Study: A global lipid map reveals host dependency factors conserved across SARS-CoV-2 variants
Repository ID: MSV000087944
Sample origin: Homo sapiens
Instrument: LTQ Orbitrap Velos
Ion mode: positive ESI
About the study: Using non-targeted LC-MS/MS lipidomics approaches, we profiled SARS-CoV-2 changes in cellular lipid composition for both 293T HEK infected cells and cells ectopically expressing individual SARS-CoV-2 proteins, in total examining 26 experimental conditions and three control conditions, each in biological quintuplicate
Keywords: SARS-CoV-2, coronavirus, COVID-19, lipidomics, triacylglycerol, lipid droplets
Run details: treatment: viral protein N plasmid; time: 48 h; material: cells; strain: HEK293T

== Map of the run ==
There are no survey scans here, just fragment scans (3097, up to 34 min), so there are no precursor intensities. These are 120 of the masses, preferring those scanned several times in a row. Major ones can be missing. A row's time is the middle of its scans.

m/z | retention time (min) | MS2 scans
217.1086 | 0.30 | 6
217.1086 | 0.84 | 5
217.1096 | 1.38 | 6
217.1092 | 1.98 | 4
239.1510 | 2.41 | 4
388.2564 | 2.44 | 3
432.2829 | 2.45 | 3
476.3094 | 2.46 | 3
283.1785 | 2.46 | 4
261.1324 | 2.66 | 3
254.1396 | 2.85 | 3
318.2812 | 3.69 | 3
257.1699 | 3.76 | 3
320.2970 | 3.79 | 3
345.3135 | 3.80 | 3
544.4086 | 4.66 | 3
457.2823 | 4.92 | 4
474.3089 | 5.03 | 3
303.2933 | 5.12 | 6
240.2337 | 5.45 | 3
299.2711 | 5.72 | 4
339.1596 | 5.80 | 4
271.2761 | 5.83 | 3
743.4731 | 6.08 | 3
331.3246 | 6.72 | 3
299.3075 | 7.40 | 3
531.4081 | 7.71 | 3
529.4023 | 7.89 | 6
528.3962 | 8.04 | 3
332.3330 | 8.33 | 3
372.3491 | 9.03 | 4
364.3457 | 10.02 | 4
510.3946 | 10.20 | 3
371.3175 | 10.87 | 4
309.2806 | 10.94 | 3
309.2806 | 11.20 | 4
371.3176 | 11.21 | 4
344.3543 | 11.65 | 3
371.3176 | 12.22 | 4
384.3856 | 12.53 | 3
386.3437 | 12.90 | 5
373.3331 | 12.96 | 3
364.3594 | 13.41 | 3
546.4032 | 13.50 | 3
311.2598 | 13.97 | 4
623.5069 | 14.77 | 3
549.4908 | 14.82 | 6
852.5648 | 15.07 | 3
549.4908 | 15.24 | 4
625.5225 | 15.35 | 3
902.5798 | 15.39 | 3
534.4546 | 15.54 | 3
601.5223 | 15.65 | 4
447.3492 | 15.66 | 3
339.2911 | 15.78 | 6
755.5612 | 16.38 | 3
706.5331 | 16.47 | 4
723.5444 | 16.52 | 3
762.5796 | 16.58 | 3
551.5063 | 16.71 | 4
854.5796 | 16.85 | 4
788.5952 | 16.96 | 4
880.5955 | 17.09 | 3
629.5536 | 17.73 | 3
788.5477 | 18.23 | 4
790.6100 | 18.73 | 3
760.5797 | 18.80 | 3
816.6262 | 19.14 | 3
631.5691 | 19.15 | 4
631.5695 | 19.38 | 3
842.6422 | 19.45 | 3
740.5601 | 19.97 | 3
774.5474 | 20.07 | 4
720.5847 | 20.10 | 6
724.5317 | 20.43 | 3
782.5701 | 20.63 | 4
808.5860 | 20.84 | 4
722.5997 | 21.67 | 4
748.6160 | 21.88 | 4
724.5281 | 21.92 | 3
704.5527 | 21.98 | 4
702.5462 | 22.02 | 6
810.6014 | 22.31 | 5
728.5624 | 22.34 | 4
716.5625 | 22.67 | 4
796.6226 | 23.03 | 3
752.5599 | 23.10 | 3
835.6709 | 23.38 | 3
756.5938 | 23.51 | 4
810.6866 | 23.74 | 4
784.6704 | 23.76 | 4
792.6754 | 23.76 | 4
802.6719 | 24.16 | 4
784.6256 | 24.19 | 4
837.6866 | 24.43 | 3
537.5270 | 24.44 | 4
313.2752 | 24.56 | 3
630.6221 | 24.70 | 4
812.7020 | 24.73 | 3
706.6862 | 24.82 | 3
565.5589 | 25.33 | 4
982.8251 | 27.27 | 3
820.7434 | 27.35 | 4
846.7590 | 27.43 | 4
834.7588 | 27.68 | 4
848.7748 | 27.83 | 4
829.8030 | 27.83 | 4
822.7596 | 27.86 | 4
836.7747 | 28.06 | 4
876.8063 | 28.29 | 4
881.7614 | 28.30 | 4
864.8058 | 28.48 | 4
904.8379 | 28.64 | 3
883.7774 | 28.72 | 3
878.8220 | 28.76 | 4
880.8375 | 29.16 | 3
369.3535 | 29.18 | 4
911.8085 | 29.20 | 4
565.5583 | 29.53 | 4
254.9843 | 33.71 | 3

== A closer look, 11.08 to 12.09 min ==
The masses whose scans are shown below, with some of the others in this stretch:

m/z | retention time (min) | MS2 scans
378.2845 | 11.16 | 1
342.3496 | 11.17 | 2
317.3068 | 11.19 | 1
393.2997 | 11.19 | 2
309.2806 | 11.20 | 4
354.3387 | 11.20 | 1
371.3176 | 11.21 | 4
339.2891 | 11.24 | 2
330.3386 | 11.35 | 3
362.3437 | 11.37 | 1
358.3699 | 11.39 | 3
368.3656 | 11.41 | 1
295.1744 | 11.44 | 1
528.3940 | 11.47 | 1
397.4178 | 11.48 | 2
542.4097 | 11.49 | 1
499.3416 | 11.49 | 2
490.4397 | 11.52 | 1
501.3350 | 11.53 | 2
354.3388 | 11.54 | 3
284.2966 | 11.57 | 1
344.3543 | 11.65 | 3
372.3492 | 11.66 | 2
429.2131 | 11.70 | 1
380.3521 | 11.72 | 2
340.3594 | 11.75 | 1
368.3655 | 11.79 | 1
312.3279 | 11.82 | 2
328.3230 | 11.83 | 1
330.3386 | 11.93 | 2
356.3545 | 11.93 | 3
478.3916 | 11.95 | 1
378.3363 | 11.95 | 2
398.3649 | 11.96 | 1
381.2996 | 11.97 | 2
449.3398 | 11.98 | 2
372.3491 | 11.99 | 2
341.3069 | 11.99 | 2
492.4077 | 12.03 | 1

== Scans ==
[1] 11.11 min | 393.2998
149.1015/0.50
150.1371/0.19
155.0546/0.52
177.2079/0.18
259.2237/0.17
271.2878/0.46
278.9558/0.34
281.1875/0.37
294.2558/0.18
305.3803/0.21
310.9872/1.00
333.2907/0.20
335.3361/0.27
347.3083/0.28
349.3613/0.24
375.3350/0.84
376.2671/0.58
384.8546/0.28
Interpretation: Ion formula C22H42NaO4+; adduct and structure open. Another ion of the same compound would help confirm this. Much of the strong signal is not assigned to this ion.

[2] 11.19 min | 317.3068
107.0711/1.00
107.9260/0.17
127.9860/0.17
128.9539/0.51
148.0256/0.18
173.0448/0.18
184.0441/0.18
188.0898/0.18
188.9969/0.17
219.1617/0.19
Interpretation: Tentative composition C19H41O3+. This scan alone may not settle the call.

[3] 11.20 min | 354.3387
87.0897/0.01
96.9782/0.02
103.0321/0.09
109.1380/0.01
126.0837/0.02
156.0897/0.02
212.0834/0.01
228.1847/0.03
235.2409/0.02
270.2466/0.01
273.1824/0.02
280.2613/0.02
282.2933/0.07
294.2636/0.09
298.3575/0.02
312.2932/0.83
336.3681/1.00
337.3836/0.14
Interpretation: Tentative composition C22H44NO2+. Much of the strong signal is not assigned to this ion.

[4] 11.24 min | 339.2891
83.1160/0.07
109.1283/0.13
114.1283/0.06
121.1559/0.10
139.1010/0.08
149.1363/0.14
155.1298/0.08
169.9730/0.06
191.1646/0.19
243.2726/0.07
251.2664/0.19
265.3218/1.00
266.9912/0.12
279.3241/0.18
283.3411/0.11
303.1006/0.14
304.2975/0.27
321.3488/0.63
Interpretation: By mass alone: 155.1298 C7H15N4+, 114.1283 C7H16N+.

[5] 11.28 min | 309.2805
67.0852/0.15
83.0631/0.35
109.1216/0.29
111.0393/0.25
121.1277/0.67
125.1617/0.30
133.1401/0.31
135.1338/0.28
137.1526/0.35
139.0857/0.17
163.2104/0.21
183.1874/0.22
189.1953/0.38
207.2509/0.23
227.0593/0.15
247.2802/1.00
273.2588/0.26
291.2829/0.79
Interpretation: Tentative composition C20H37O2+. Much of the strong signal is not assigned to this ion.

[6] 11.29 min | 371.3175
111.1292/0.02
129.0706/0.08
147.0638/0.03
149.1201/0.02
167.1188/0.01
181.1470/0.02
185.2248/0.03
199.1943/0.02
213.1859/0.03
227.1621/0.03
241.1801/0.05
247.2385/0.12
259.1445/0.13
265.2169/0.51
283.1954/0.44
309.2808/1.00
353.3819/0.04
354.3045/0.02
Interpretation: Ion formula C22H43O4+; adduct and structure open. This scan alone may not settle the call. Much of the strong signal is not assigned to this ion.

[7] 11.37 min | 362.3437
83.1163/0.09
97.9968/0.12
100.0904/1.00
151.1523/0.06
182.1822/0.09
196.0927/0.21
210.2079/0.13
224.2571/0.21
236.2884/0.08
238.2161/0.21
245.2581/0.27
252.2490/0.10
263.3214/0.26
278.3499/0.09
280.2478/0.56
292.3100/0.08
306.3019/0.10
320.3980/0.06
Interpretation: Tentative composition C24H44NO+. This scan alone may not settle the call. Much of the strong signal is not assigned to this ion.

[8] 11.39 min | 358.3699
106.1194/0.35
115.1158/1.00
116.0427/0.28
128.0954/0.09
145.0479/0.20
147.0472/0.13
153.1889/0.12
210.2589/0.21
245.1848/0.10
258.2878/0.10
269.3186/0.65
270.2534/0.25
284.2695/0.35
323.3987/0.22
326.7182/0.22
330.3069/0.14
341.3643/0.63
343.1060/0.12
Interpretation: Tentative composition C22H48NO2+.

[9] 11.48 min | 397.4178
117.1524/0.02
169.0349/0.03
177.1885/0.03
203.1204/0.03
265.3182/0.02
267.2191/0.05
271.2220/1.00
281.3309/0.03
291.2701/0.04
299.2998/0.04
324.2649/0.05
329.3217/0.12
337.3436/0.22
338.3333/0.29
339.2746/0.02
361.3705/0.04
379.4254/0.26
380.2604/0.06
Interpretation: Tentative composition C25H53N2O+. This scan alone may not settle the call. Much of the strong signal is not assigned to this ion.

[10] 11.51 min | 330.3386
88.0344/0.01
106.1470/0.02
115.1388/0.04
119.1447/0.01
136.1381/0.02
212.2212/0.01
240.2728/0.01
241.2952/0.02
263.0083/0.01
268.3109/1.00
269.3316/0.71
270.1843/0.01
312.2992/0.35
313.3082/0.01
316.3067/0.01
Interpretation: Ion formula C20H44NO2+; adduct and structure open. This scan alone may not settle the call.

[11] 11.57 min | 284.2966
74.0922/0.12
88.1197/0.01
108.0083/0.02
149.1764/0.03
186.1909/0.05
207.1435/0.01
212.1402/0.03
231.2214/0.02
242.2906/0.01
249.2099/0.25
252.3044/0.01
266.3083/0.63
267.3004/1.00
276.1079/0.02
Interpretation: Tentative composition C18H38NO+. Much of the strong signal is not assigned to this ion.

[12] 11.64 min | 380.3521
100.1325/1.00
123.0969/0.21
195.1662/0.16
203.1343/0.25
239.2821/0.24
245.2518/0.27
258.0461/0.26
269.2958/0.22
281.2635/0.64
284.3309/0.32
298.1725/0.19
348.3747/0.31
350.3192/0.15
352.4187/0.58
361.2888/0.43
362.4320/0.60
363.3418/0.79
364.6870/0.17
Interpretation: Ion formula C22H47NNaO2+; adduct and structure open. Another ion of the same compound would help confirm this. Much of the strong signal is not assigned to this ion.

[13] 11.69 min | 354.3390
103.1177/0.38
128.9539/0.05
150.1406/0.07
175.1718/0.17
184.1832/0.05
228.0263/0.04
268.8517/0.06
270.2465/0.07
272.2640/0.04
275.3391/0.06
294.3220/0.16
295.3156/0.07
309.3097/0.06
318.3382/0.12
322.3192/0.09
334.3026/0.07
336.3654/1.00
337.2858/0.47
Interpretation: Tentative composition C22H44NO2+. This scan alone may not settle the call. Much of the strong signal is not assigned to this ion.

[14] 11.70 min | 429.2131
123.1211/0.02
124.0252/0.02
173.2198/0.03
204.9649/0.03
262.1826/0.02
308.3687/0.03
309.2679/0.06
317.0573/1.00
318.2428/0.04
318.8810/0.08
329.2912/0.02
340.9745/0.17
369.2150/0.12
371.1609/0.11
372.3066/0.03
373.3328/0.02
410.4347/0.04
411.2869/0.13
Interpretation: Tentative composition C20H38NaO4S2+. This scan alone may not settle the call. Much of the strong signal is not assigned to this ion.

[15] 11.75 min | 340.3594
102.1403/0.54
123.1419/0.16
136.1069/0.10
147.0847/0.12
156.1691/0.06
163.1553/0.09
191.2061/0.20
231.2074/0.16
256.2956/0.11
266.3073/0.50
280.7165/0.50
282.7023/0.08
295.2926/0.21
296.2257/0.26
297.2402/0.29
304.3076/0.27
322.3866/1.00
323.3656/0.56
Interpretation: Tentative composition C22H46NO+. This scan alone may not settle the call. Much of the strong signal is not assigned to this ion.

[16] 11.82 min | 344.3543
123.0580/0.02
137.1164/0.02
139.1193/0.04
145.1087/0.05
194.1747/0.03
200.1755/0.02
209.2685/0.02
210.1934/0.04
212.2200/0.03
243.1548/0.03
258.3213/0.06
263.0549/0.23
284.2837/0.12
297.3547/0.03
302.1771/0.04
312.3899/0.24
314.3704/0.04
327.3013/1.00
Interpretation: Ion formula C21H46NO2+; adduct and structure open. This scan alone may not settle the call. Much of the strong signal is not assigned to this ion.

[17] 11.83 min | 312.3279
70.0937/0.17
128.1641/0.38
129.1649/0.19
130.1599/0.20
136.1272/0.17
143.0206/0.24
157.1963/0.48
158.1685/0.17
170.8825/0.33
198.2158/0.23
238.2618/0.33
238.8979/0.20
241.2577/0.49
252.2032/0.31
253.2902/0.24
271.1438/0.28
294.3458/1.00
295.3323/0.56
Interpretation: Tentative composition C20H42NO+. This scan alone may not settle the call. Much of the strong signal is not assigned to this ion.

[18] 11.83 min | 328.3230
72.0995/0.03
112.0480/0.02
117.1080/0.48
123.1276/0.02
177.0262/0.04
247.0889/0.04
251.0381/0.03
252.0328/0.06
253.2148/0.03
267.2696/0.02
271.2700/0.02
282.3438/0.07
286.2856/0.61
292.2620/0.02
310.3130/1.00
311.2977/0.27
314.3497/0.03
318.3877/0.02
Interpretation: Ion formula C20H42NO2+; adduct and structure open.

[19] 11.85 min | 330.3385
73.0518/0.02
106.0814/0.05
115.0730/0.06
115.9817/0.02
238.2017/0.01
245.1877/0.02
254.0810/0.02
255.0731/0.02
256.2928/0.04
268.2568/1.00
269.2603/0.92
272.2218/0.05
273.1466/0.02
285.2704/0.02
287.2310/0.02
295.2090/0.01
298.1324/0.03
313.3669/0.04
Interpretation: Ion formula C20H44NO2+; adduct and structure open. This scan alone may not settle the call. Much of the strong signal is not assigned to this ion.

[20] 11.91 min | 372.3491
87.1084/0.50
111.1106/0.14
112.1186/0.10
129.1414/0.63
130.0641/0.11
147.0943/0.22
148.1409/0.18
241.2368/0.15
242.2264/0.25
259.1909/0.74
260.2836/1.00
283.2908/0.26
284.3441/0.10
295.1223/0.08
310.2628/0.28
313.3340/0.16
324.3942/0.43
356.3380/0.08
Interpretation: Tentative composition C22H46NO3+. Much of the strong signal is not assigned to this ion.

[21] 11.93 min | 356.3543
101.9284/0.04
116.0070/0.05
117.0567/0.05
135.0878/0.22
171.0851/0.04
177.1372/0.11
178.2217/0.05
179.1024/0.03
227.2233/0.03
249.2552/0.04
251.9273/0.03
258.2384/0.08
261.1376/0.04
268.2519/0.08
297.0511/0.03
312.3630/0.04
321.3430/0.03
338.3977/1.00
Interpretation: Tentative composition C22H46NO2+. Much of the strong signal is not assigned to this ion.

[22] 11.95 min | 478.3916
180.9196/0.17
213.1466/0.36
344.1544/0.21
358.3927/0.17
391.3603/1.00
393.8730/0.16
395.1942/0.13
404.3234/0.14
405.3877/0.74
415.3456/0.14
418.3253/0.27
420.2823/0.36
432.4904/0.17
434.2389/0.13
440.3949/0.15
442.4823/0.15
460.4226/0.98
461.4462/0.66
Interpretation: Tentative composition C29H52NO4+. Much of the strong signal is not assigned to this ion.

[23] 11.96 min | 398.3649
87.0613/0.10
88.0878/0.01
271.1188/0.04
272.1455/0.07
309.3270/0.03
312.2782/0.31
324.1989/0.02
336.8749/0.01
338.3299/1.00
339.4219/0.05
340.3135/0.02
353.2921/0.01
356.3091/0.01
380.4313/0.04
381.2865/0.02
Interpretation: Tentative composition C24H48NO3+. This scan alone may not settle the call. Much of the strong signal is not assigned to this ion.

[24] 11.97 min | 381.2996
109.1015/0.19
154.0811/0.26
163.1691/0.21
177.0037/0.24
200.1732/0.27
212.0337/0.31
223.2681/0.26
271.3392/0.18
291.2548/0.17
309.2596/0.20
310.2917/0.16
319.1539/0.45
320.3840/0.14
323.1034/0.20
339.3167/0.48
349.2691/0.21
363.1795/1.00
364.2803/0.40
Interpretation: Tentative composition C21H42NaO4+. Another ion of the same compound would help confirm this.

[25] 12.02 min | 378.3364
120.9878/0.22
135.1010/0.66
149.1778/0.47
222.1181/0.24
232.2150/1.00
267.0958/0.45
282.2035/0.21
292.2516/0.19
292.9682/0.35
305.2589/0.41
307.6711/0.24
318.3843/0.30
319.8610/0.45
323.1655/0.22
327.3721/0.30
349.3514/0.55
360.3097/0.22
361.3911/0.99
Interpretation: Tentative composition C22H45NNaO2+. Another ion of the same compound would help confirm this. Much of the strong signal is not assigned to this ion.

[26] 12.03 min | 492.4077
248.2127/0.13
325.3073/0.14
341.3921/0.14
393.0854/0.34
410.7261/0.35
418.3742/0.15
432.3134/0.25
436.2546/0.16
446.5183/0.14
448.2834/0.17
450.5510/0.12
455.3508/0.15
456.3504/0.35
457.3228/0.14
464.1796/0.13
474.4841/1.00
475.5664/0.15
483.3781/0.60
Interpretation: Tentative composition C30H54NO4+. This scan alone may not settle the call. Much of the strong signal is not assigned to this ion.

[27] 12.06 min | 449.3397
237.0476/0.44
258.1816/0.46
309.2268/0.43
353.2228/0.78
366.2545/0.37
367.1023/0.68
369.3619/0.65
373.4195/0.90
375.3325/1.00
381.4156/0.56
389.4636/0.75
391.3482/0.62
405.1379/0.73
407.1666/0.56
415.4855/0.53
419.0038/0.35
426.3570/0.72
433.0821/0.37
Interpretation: Tentative composition C26H45N2O4+. This scan alone may not settle the call. Much of the strong signal is not assigned to this ion.

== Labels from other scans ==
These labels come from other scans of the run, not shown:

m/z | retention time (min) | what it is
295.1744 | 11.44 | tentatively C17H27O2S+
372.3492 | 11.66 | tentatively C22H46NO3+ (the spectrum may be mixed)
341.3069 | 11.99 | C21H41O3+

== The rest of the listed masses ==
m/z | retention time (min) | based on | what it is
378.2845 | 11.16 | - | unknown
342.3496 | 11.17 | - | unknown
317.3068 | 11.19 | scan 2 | tentatively C19H41O3+
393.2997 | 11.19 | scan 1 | probably C22H42NaO4+ (the spectrum may be mixed)
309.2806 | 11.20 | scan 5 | tentatively C20H37O2+ (the spectrum may be mixed)
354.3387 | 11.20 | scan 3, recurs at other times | tentatively C22H44NO2+ (the spectrum may be mixed) (perhaps background, or a peak's tail)
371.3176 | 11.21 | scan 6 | probably C22H43O4+ (the spectrum may be mixed)
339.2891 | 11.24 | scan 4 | unknown
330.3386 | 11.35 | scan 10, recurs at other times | probably C20H44NO2+ (perhaps background, or a peak's tail)
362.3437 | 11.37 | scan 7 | tentatively C24H44NO+ (the spectrum may be mixed)
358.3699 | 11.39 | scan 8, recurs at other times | tentatively C22H48NO2+ (perhaps background, or a peak's tail)
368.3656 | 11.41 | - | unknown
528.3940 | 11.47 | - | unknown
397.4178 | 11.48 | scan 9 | tentatively C25H53N2O+ (the spectrum may be mixed)
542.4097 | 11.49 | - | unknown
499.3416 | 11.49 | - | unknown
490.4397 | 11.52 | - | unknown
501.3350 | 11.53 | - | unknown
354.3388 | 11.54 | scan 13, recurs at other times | tentatively C22H44NO2+ (the spectrum may be mixed) (perhaps background, or a peak's tail)
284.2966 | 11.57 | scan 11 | tentatively C18H38NO+ (the spectrum may be mixed)
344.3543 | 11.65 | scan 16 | probably C21H46NO2+ (the spectrum may be mixed)
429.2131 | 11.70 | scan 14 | tentatively C20H38NaO4S2+ (the spectrum may be mixed)
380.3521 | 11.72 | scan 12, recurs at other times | probably C22H47NNaO2+ (the spectrum may be mixed) (perhaps background, or a peak's tail)
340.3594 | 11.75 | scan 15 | tentatively C22H46NO+ (the spectrum may be mixed)
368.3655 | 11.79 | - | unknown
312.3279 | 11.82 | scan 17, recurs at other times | tentatively C20H42NO+ (the spectrum may be mixed) (perhaps background, or a peak's tail)
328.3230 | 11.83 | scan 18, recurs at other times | probably C20H42NO2+ (perhaps background, or a peak's tail)
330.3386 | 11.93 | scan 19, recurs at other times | probably C20H44NO2+ (the spectrum may be mixed) (perhaps background, or a peak's tail)
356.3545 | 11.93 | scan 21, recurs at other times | tentatively C22H46NO2+ (the spectrum may be mixed) (perhaps background, or a peak's tail)
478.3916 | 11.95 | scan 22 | tentatively C29H52NO4+ (the spectrum may be mixed)
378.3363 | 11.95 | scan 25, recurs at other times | tentatively C22H45NNaO2+ (the spectrum may be mixed) (perhaps background, or a peak's tail)
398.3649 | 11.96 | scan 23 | tentatively C24H48NO3+ (the spectrum may be mixed)
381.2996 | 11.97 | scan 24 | tentatively C21H42NaO4+
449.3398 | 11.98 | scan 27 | tentatively C26H45N2O4+ (the spectrum may be mixed)
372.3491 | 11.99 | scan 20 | tentatively C22H46NO3+ (the spectrum may be mixed)
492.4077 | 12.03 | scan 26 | tentatively C30H54NO4+ (the spectrum may be mixed)